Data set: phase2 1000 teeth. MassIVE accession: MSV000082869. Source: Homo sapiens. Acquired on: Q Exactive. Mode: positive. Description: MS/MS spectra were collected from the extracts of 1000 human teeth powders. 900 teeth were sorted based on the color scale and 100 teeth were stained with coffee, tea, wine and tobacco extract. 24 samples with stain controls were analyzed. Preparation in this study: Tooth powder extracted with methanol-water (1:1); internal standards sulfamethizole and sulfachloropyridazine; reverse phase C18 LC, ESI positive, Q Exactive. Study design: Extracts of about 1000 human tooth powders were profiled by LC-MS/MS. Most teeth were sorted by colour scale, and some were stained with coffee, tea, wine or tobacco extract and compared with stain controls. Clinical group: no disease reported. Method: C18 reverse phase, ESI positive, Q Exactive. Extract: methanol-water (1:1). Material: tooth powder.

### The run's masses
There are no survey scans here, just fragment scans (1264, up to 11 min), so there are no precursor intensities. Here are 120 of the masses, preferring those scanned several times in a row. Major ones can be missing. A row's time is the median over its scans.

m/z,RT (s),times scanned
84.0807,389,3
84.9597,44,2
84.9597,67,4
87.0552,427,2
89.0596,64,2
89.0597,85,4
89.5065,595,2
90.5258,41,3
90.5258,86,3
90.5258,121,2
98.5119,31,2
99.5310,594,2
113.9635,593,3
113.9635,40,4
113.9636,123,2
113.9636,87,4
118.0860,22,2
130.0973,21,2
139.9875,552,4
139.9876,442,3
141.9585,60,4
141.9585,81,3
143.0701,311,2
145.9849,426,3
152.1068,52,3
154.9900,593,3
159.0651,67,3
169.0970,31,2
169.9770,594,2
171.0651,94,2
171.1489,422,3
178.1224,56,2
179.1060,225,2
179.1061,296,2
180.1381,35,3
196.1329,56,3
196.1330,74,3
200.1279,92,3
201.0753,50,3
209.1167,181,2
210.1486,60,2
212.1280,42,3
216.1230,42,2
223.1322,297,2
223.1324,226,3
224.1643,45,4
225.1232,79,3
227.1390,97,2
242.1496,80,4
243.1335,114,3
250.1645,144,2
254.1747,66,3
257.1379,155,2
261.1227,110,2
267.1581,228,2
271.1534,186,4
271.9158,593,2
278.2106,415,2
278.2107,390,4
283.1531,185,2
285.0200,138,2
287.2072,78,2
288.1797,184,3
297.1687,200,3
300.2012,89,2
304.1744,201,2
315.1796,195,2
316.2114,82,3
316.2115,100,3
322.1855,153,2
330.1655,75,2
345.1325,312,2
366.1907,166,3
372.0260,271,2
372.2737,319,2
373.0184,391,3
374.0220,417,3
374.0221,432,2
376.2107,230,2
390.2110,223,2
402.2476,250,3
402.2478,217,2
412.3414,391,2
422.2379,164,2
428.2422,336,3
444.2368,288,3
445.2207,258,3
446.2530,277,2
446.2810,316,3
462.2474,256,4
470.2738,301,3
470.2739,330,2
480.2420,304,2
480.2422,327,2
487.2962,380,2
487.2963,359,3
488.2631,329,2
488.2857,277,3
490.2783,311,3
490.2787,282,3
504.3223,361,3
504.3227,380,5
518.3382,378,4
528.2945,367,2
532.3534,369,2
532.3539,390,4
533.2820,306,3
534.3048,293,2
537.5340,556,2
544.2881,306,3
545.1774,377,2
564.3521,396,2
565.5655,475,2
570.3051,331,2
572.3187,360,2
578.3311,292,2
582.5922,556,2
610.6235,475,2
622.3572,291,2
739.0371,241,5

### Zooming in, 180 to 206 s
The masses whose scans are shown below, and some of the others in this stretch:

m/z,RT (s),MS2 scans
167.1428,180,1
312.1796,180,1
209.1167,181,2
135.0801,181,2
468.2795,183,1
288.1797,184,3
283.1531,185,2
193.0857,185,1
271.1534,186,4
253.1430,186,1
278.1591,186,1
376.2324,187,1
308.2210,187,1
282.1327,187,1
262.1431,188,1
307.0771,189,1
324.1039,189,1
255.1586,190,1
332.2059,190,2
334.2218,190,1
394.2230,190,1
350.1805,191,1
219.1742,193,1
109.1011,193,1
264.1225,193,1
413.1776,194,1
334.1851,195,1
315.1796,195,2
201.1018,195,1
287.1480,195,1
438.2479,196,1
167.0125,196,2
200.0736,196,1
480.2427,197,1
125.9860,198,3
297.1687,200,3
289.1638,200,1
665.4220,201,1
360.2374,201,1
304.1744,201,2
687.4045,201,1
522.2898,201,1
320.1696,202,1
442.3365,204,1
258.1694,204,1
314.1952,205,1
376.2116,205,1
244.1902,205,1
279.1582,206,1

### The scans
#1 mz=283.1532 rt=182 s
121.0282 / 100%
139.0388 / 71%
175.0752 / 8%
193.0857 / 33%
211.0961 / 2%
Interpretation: Likely formula C15H22O5 ([M+H]+, ion C15H23O5+). (p = 0.73). Class: Benzene and substituted derivatives.
Fragment ions:
193.0857 C11H13O3+ (loss of C4H10O2)
139.0388 C7H7O3+
121.0282 C7H5O2+

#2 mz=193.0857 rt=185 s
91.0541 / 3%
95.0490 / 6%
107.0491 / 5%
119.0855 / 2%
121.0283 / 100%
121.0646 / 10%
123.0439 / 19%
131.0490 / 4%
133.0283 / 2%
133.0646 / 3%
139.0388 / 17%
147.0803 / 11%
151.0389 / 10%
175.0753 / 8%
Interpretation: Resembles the [M+H]+ spectrum of 1-[3-hydroxy-2-(2-hydroxypropan-2-yl)-2,3-dihydro-1-benzofuran-5-yl]ethanone (CC(=O)c1ccc2c(c1)C(O)C(C(C)(C)O)O2, m/z 237.1121); the precursor differs by -C2H4O. Likely C11H12O3, observed as [M+H]+. The formula is firmer than the structure.
Fragment ions:
175.0753 C11H11O2+ (loss of H2O)
147.0803 C10H11O+ (loss of CH2O2)
133.0646 C9H9O+ (loss of C2H4O2)
133.0283 C8H5O2+ (loss of C3H8O)
123.0439 C7H7O2+ (loss of C4H6O)
121.0646 C8H9O+ (loss of C3H4O2)
121.0283 C7H5O2+ (loss of C4H8O)
107.0491 C7H7O+ (loss of C4H6O2)
95.0490 C6H7O+ (loss of C5H6O2)
91.0541 C7H7+

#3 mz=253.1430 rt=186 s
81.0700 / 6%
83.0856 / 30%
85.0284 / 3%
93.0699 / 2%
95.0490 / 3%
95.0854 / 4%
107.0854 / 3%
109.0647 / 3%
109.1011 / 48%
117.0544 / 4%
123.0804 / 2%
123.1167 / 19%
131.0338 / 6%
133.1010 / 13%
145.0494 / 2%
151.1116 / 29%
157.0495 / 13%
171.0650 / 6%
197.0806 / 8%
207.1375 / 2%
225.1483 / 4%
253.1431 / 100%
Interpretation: The ion is C14H21O4+. (p = 0.99).
Fragment ions:
253.1431 C14H21O4+ precursor
225.1483 C13H21O3+ (loss of CO)
197.0806 C10H13O4+ (loss of C4H8)
171.0650 C8H11O4+ (loss of C6H10)
157.0495 C7H9O4+ (loss of C7H12)
151.1116 C10H15O+
145.0494 C6H9O4+
133.1010 C10H13+
131.0338 C5H7O4+
123.1167 C9H15+
117.0544 C5H9O3+
109.1011 C8H13+
109.0647 C7H9O+
107.0854 C8H11+
95.0854 C7H11+
95.0490 C6H7O+
93.0699 C7H9+
85.0284 C4H5O2+
83.0856 C6H11+
81.0700 C6H9+

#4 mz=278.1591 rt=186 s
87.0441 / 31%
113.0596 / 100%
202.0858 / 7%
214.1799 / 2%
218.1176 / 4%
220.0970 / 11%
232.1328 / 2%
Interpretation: Likely formula C12H20O6 ([M+NH4]+, ion C12H24NO6+). (p = 0.94).
Fragment ions:
113.0596 C6H9O2+
87.0441 C4H7O2+
Ranked candidates for C12H20O6 [M+NH4]+:
2-[2-(2-acetyloxyethoxy)ethoxy]ethyl 2-methylprop-2-enoate, C=C(C)C(=O)OCCOCCOCCOC(C)=O (in silico) 0.15
none of these 0.85

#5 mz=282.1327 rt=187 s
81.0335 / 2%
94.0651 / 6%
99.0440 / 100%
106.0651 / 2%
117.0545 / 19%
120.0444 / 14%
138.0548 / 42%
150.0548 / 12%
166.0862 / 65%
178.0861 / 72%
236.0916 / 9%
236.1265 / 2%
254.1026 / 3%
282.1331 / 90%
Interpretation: Likely formula C14H19NO5 ([M+H]+, ion C14H20NO5+). (p = 0.88).
Fragment ions:
282.1331 C14H20NO5+ precursor
236.0916 C12H14NO4+ (loss of C2H6O)
178.0861 C10H12NO2+
166.0862 C9H12NO2+
150.0548 C8H8NO2+
138.0548 C7H8NO2+
120.0444 C7H6NO+
117.0545 C5H9O3+
99.0440 C5H7O2+
94.0651 C6H8N+

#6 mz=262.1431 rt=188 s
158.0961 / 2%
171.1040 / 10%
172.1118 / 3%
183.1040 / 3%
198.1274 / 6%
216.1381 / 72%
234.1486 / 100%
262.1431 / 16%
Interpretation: Likely formula C15H19NO3 ([M+H]+, ion C15H20NO3+). (p = 0.87).
Fragment ions:
262.1431 C15H20NO3+ precursor
234.1486 C14H20NO2+ (loss of CO)
216.1381 C14H18NO+ (loss of CH2O2)
198.1274 C14H16N+ (loss of CH2O2 + H2O)
171.1040 C12H13N+•

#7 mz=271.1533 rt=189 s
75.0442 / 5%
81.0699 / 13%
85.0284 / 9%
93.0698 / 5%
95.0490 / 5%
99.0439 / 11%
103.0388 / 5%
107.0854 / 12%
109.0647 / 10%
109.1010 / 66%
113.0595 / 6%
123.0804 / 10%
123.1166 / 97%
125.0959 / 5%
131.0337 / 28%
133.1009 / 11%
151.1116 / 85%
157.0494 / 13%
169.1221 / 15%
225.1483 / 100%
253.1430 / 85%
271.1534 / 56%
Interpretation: The ion is C14H23O5+. (p = 0.99).
Fragment ions:
271.1534 C14H23O5+ precursor
253.1430 C14H21O4+ (loss of H2O)
225.1483 C13H21O3+ (loss of CH2O2)
169.1221 C10H17O2+
157.0494 C7H9O4+
151.1116 C10H15O+
133.1009 C10H13+
131.0337 C5H7O4+
125.0959 C8H13O+
123.1166 C9H15+
123.0804 C8H11O+
113.0595 C6H9O2+
109.1010 C8H13+
109.0647 C7H9O+
107.0854 C8H11+
103.0388 C4H7O3+
99.0439 C5H7O2+
95.0490 C6H7O+
93.0698 C7H9+
85.0284 C4H5O2+
81.0699 C6H9+
75.0442 C3H7O2+

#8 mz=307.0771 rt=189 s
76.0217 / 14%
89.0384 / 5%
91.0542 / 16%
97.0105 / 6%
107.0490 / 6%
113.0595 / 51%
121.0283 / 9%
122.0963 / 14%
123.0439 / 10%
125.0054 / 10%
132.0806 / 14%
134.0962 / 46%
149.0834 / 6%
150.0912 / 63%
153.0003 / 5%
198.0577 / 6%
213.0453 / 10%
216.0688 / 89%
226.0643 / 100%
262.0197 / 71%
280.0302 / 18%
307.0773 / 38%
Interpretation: Likely formula C11H18N2O4S2 ([M+H]+, ion C11H19N2O4S2+). (p = 0.84).
Fragment ions:
307.0773 C11H19N2O4S2+ precursor
262.0197 C9H12NO4S2+ (loss of C2H7N)
216.0688 C9H14NO3S+ (loss of C2H5NOS)
213.0453 C9H11NO3S+•
198.0577 C9H12NO2S+
153.0003 C7H5O2S+
150.0912 C9H12NO+
134.0962 C9H12N+
132.0806 C9H10N+
125.0054 C6H5OS+
123.0439 C7H7O2+
122.0963 C8H12N+
121.0283 C7H5O2+
113.0595 C6H9O2+
107.0490 C7H7O+
97.0105 C5H5S+
91.0542 C7H7+
89.0384 C7H5+
76.0217 C2H6NS+
Ranked candidates for C11H18N2O4S2 [M+H]+:
1-N,3-N-diethyl-4-methylbenzene-1,3-disulfonamide, CCNS(=O)(=O)c1ccc(C)c(S(=O)(=O)NCC)c1 0.14
none of these 0.86

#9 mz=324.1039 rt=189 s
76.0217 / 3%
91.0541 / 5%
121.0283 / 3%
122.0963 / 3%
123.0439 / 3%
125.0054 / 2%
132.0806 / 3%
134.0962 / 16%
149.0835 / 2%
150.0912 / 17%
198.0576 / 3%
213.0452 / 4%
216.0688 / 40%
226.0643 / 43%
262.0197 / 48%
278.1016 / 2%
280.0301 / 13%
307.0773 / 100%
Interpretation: Appears at about the same time as scan 8, and together they fit one molecule, C11H18N2O4S2, as [M+H]+ there and [M+NH4]+ here. That would make the ion C11H22N3O4S2+.
Fragment ions:
307.0773 C11H19N2O4S2+ (loss of NH3)
226.0643 C9H12N3O2S+
216.0688 C9H14NO3S+
150.0912 C9H12NO+
134.0962 C9H12N+
91.0541 C7H7+

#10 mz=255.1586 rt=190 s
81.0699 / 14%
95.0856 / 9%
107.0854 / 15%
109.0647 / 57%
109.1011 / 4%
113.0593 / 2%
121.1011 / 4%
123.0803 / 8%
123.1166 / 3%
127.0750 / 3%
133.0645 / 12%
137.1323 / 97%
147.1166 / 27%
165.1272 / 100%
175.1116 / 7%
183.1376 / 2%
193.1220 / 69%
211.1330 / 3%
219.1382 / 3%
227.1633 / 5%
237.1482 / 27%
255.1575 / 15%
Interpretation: The ion is C14H23O4+. (p = 1.00).
Fragment ions:
255.1575 C14H23O4+ precursor
237.1482 C14H21O3+ (loss of H2O)
227.1633 C13H23O3+ (loss of CO)
193.1220 C12H17O2+ (loss of C2H6O2)
175.1116 C12H15O+
165.1272 C11H17O+ (loss of C3H6O3)
147.1166 C11H15+
137.1323 C10H17+
133.0645 C9H9O+
123.0803 C8H11O+
109.0647 C7H9O+
107.0854 C8H11+
95.0856 C7H11+
81.0699 C6H9+

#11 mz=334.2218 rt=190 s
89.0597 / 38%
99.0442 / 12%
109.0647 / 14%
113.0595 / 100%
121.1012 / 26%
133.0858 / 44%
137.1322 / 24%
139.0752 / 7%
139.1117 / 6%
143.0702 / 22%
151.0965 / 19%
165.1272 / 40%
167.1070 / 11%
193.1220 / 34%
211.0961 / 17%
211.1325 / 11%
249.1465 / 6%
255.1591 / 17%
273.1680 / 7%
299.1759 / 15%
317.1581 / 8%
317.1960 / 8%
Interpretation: Likely formula C16H28O6 ([M+NH4]+, ion C16H32NO6+). (p = 0.93).
Fragment ions:
317.1960 C16H29O6+ (loss of NH3)
255.1591 C14H23O4+
167.1070 C10H15O2+
165.1272 C11H17O+
151.0965 C6H15O4+
143.0702 C7H11O3+
139.1117 C9H15O+
139.0752 C8H11O2+
137.1322 C10H17+
133.0858 C6H13O3+
121.1012 C9H13+
113.0595 C6H9O2+
109.0647 C7H9O+
99.0442 C5H7O2+
89.0597 C4H9O2+

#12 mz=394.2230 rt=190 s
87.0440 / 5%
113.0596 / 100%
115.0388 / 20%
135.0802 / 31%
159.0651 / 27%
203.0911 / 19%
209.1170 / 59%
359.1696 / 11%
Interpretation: [M+NH4]+ of C21H28O6; a weak lead is Bisphenol A bis(2,3-dihydroxypropyl) ether, CC(C)(c1ccc(OCC(O)CO)cc1)c1ccc(OCC(O)CO)cc1 or something close to it. (p = 0.54).
Fragment ions:
209.1170 C12H17O3+
203.0911 C9H15O5+
159.0651 C7H11O4+
135.0802 C9H11O+
115.0388 C5H7O3+
113.0596 C6H9O2+
87.0440 C4H7O2+
Ranked candidates for C21H28O6 [M+NH4]+:
Bisphenol A bis(2,3-dihydroxypropyl) ether, CC(C)(c1ccc(OCC(O)CO)cc1)c1ccc(OCC(O)CO)cc1 0.31
none of these 0.69

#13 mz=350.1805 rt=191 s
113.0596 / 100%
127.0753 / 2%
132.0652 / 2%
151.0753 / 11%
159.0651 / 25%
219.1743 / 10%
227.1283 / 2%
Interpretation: Formula C15H24O8 ([M+NH4]+), rings plus double bonds: 4. No structure assigned.
Fragment ions:
159.0651 C7H11O4+
151.0753 C9H11O2+
113.0596 C6H9O2+

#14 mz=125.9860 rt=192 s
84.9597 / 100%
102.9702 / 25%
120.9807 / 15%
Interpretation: Likely calcium adduct ion: CaC3H4NO2+. (p = 0.65)

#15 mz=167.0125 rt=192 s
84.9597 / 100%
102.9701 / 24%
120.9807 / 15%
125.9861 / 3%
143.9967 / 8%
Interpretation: Likely inorganic or metal-containing ion. (p = 0.80)

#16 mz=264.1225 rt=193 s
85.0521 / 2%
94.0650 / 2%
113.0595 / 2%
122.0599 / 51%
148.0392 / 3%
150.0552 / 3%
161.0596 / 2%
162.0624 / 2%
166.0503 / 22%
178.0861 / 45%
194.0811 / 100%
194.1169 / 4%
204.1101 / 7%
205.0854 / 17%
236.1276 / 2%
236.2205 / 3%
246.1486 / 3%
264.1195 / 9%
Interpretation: The ion is C14H18NO4+. (p = 0.99).
Fragment ions:
264.1195 C14H18NO4+ precursor
205.0854 C12H13O3+ (loss of C2H5NO)
194.1169 C11H16NO2+ (loss of C3H2O2)
194.0811 C10H12NO3+ (loss of C4H6O)
178.0861 C10H12NO2+ (loss of C4H6O2)
166.0503 C8H8NO3+ (loss of C6H10O)
122.0599 C7H8NO+

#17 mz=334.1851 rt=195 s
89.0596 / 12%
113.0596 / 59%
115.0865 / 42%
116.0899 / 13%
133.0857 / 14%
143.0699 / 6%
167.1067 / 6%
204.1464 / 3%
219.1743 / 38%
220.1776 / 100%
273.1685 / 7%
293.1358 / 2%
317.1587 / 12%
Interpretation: The ion is C15H28NO7+. This scan alone may not settle the call.

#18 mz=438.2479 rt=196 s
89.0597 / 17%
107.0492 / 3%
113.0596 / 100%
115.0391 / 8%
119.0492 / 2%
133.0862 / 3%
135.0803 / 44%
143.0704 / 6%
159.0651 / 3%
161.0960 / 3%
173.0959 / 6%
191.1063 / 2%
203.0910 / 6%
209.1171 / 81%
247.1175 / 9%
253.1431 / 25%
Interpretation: Tentative composition C23H36NO7+. (p = 0.87).
Fragment ions:
253.1431 C14H21O4+
247.1175 C11H19O6+
209.1171 C12H17O3+
203.0910 C9H15O5+
173.0959 C12H13O+
143.0704 C7H11O3+
135.0803 C9H11O+
115.0391 C5H7O3+
113.0596 C6H9O2+
89.0597 C4H9O2+
Ranked candidates for C23H32O7 [M+NH4]+:
COCC(O)COCOCC(O)COc1ccc(C(C)(C)c2ccc(O)cc2)cc1 0.17
none of these 0.83

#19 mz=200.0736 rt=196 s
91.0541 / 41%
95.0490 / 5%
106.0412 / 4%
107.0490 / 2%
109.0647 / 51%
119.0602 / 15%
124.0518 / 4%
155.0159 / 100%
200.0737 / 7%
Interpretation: The ion is C9H14NO2S+. (p = 1.00).
Fragment ions:
200.0737 C9H14NO2S+ precursor
155.0159 C7H7O2S+ (loss of C2H7N)
109.0647 C7H9O+ (loss of C2H5NOS)
95.0490 C6H7O+
91.0541 C7H7+

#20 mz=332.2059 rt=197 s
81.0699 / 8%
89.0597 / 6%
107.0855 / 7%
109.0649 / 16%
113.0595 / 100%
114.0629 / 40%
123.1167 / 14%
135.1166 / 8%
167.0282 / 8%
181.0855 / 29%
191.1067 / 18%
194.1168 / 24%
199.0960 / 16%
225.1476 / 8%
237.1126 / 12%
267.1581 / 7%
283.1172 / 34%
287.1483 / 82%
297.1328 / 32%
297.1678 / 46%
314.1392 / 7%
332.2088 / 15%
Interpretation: Tentative composition C16H30NO6+. (p = 0.60).
Fragment ions:
332.2088 C16H30NO6+ precursor
287.1483 C14H23O6+ (loss of C2H7N)
267.1581 C15H23O4+
237.1126 C13H17O4+
225.1476 C13H21O3+
199.0960 C10H15O4+
181.0855 C10H13O3+
135.1166 C10H15+
123.1167 C9H15+
113.0595 C6H9O2+
109.0649 C7H9O+
107.0855 C8H11+
89.0597 C4H9O2+
81.0699 C6H9+

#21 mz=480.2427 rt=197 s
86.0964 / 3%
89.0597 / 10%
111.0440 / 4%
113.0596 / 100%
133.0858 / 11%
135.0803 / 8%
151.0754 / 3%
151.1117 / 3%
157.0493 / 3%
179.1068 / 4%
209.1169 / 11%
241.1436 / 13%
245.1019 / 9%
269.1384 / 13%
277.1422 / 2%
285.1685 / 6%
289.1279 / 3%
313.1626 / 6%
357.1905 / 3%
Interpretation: Likely formula C21H34O11 ([M+NH4]+, ion C21H38NO11+). (p = 0.80).
Fragment ions:
285.1685 C15H25O5+
269.1384 C14H21O5+
245.1019 C11H17O6+
241.1436 C13H21O4+
209.1169 C12H17O3+
179.1068 C11H15O2+
135.0803 C9H11O+
133.0858 C6H13O3+
113.0596 C6H9O2+
89.0597 C4H9O2+

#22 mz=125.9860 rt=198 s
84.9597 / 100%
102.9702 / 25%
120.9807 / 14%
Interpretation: Likely calcium adduct ion: CaC3H4NO2+. (p = 0.65)

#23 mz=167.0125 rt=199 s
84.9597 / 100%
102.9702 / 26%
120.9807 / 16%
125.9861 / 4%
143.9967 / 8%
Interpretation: Likely inorganic or metal-containing ion. (p = 0.80)

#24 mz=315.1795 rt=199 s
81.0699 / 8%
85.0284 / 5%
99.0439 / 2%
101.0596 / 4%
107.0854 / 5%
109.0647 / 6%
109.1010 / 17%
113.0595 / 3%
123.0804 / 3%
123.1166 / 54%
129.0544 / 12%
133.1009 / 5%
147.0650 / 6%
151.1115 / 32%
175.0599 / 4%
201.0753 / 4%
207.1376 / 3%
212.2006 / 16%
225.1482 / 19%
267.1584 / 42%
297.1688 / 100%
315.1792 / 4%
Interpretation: The ion is C16H27O6+. (p = 0.93).
Fragment ions:
315.1792 C16H27O6+ precursor
297.1688 C16H25O5+ (loss of H2O)
267.1584 C15H23O4+ (loss of CH4O2)
225.1482 C13H21O3+ (loss of C3H6O3)
151.1115 C10H15O+
147.0650 C6H11O4+
133.1009 C10H13+
129.0544 C6H9O3+
123.1166 C9H15+
109.1010 C8H13+
109.0647 C7H9O+
107.0854 C8H11+
85.0284 C4H5O2+
81.0699 C6H9+

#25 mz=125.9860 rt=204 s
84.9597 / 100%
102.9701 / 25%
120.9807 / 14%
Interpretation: Likely calcium adduct ion: CaC3H4NO2+. (p = 0.65)

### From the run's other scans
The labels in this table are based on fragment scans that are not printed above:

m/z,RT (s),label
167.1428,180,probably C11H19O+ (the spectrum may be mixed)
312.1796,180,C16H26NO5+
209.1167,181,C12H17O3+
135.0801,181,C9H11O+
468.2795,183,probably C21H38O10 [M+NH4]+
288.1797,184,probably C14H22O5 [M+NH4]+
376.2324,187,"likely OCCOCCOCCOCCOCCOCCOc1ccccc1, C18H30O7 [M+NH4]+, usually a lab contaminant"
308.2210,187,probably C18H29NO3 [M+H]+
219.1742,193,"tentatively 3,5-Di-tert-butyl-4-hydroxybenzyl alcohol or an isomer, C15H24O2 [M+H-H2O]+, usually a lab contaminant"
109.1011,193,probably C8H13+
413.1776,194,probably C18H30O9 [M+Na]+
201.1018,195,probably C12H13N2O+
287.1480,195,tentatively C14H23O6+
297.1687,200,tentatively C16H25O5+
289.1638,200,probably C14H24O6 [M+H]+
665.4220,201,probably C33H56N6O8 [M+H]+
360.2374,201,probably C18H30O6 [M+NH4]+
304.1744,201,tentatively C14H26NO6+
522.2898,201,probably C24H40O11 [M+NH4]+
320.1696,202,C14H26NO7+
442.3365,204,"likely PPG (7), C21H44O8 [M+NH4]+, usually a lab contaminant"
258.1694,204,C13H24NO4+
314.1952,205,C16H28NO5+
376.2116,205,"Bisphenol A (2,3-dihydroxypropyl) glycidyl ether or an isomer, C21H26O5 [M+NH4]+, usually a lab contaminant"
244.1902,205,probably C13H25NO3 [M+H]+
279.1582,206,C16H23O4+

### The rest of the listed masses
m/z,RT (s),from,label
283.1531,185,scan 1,probably C15H22O5 [M+H]+
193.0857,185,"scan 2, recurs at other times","probably C11H12O3 [M+H]+ (perhaps background, or a peak's tail)"
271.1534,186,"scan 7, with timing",probably [M+H]+ of the molecule that gives 288.1797 (C14H22O5)
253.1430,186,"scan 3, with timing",probably [M+H-H2O]+ of the molecule that gives 288.1797 (C14H22O5)
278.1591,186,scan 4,probably C12H20O6 [M+NH4]+
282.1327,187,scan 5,probably C14H19NO5 [M+H]+
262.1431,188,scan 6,probably C15H19NO3 [M+H]+
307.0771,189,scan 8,probably C11H18N2O4S2 [M+H]+
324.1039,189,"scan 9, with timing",probably [M+NH4]+ of the molecule that gives 307.0771 (C11H18N2O4S2)
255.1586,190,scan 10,C14H23O4+
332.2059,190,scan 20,tentatively C16H30NO6+
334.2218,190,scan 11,probably C16H28O6 [M+NH4]+
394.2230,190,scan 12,"tentatively Bisphenol A bis(2,3-dihydroxypropyl) ether or an isomer, C21H28O6 [M+NH4]+, usually a lab contaminant"
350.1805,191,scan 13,probably C15H24O8 [M+NH4]+
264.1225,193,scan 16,C14H18NO4+
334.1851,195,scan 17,probably C15H28NO7+
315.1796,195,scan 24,C16H27O6+
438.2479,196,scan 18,tentatively C23H36NO7+
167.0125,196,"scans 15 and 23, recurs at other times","probably an inorganic or metal-containing ion (perhaps background, or a peak's tail)"
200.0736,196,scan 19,C9H14NO2S+
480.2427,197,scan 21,probably C21H34O11 [M+NH4]+
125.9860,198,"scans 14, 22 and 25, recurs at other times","probably a calcium adduct ion (perhaps background, or a peak's tail)"
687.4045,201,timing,probably [M+Na]+ of the molecule that gives 665.4220 (C33H56N6O8)

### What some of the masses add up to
- At 184 s, 3 masses probably come from one molecule, C14H22O5: 288.1797 [M+NH4]+, 271.1534 [M+H]+ and 253.1430 [M+H-H2O]+.
- At 189 s, 2 masses probably come from one molecule, C11H18N2O4S2: 307.0771 [M+H]+ and 324.1039 [M+NH4]+.
- At 201 s, 2 masses probably come from one molecule, C33H56N6O8: 665.4220 [M+H]+ and 687.4045 [M+Na]+.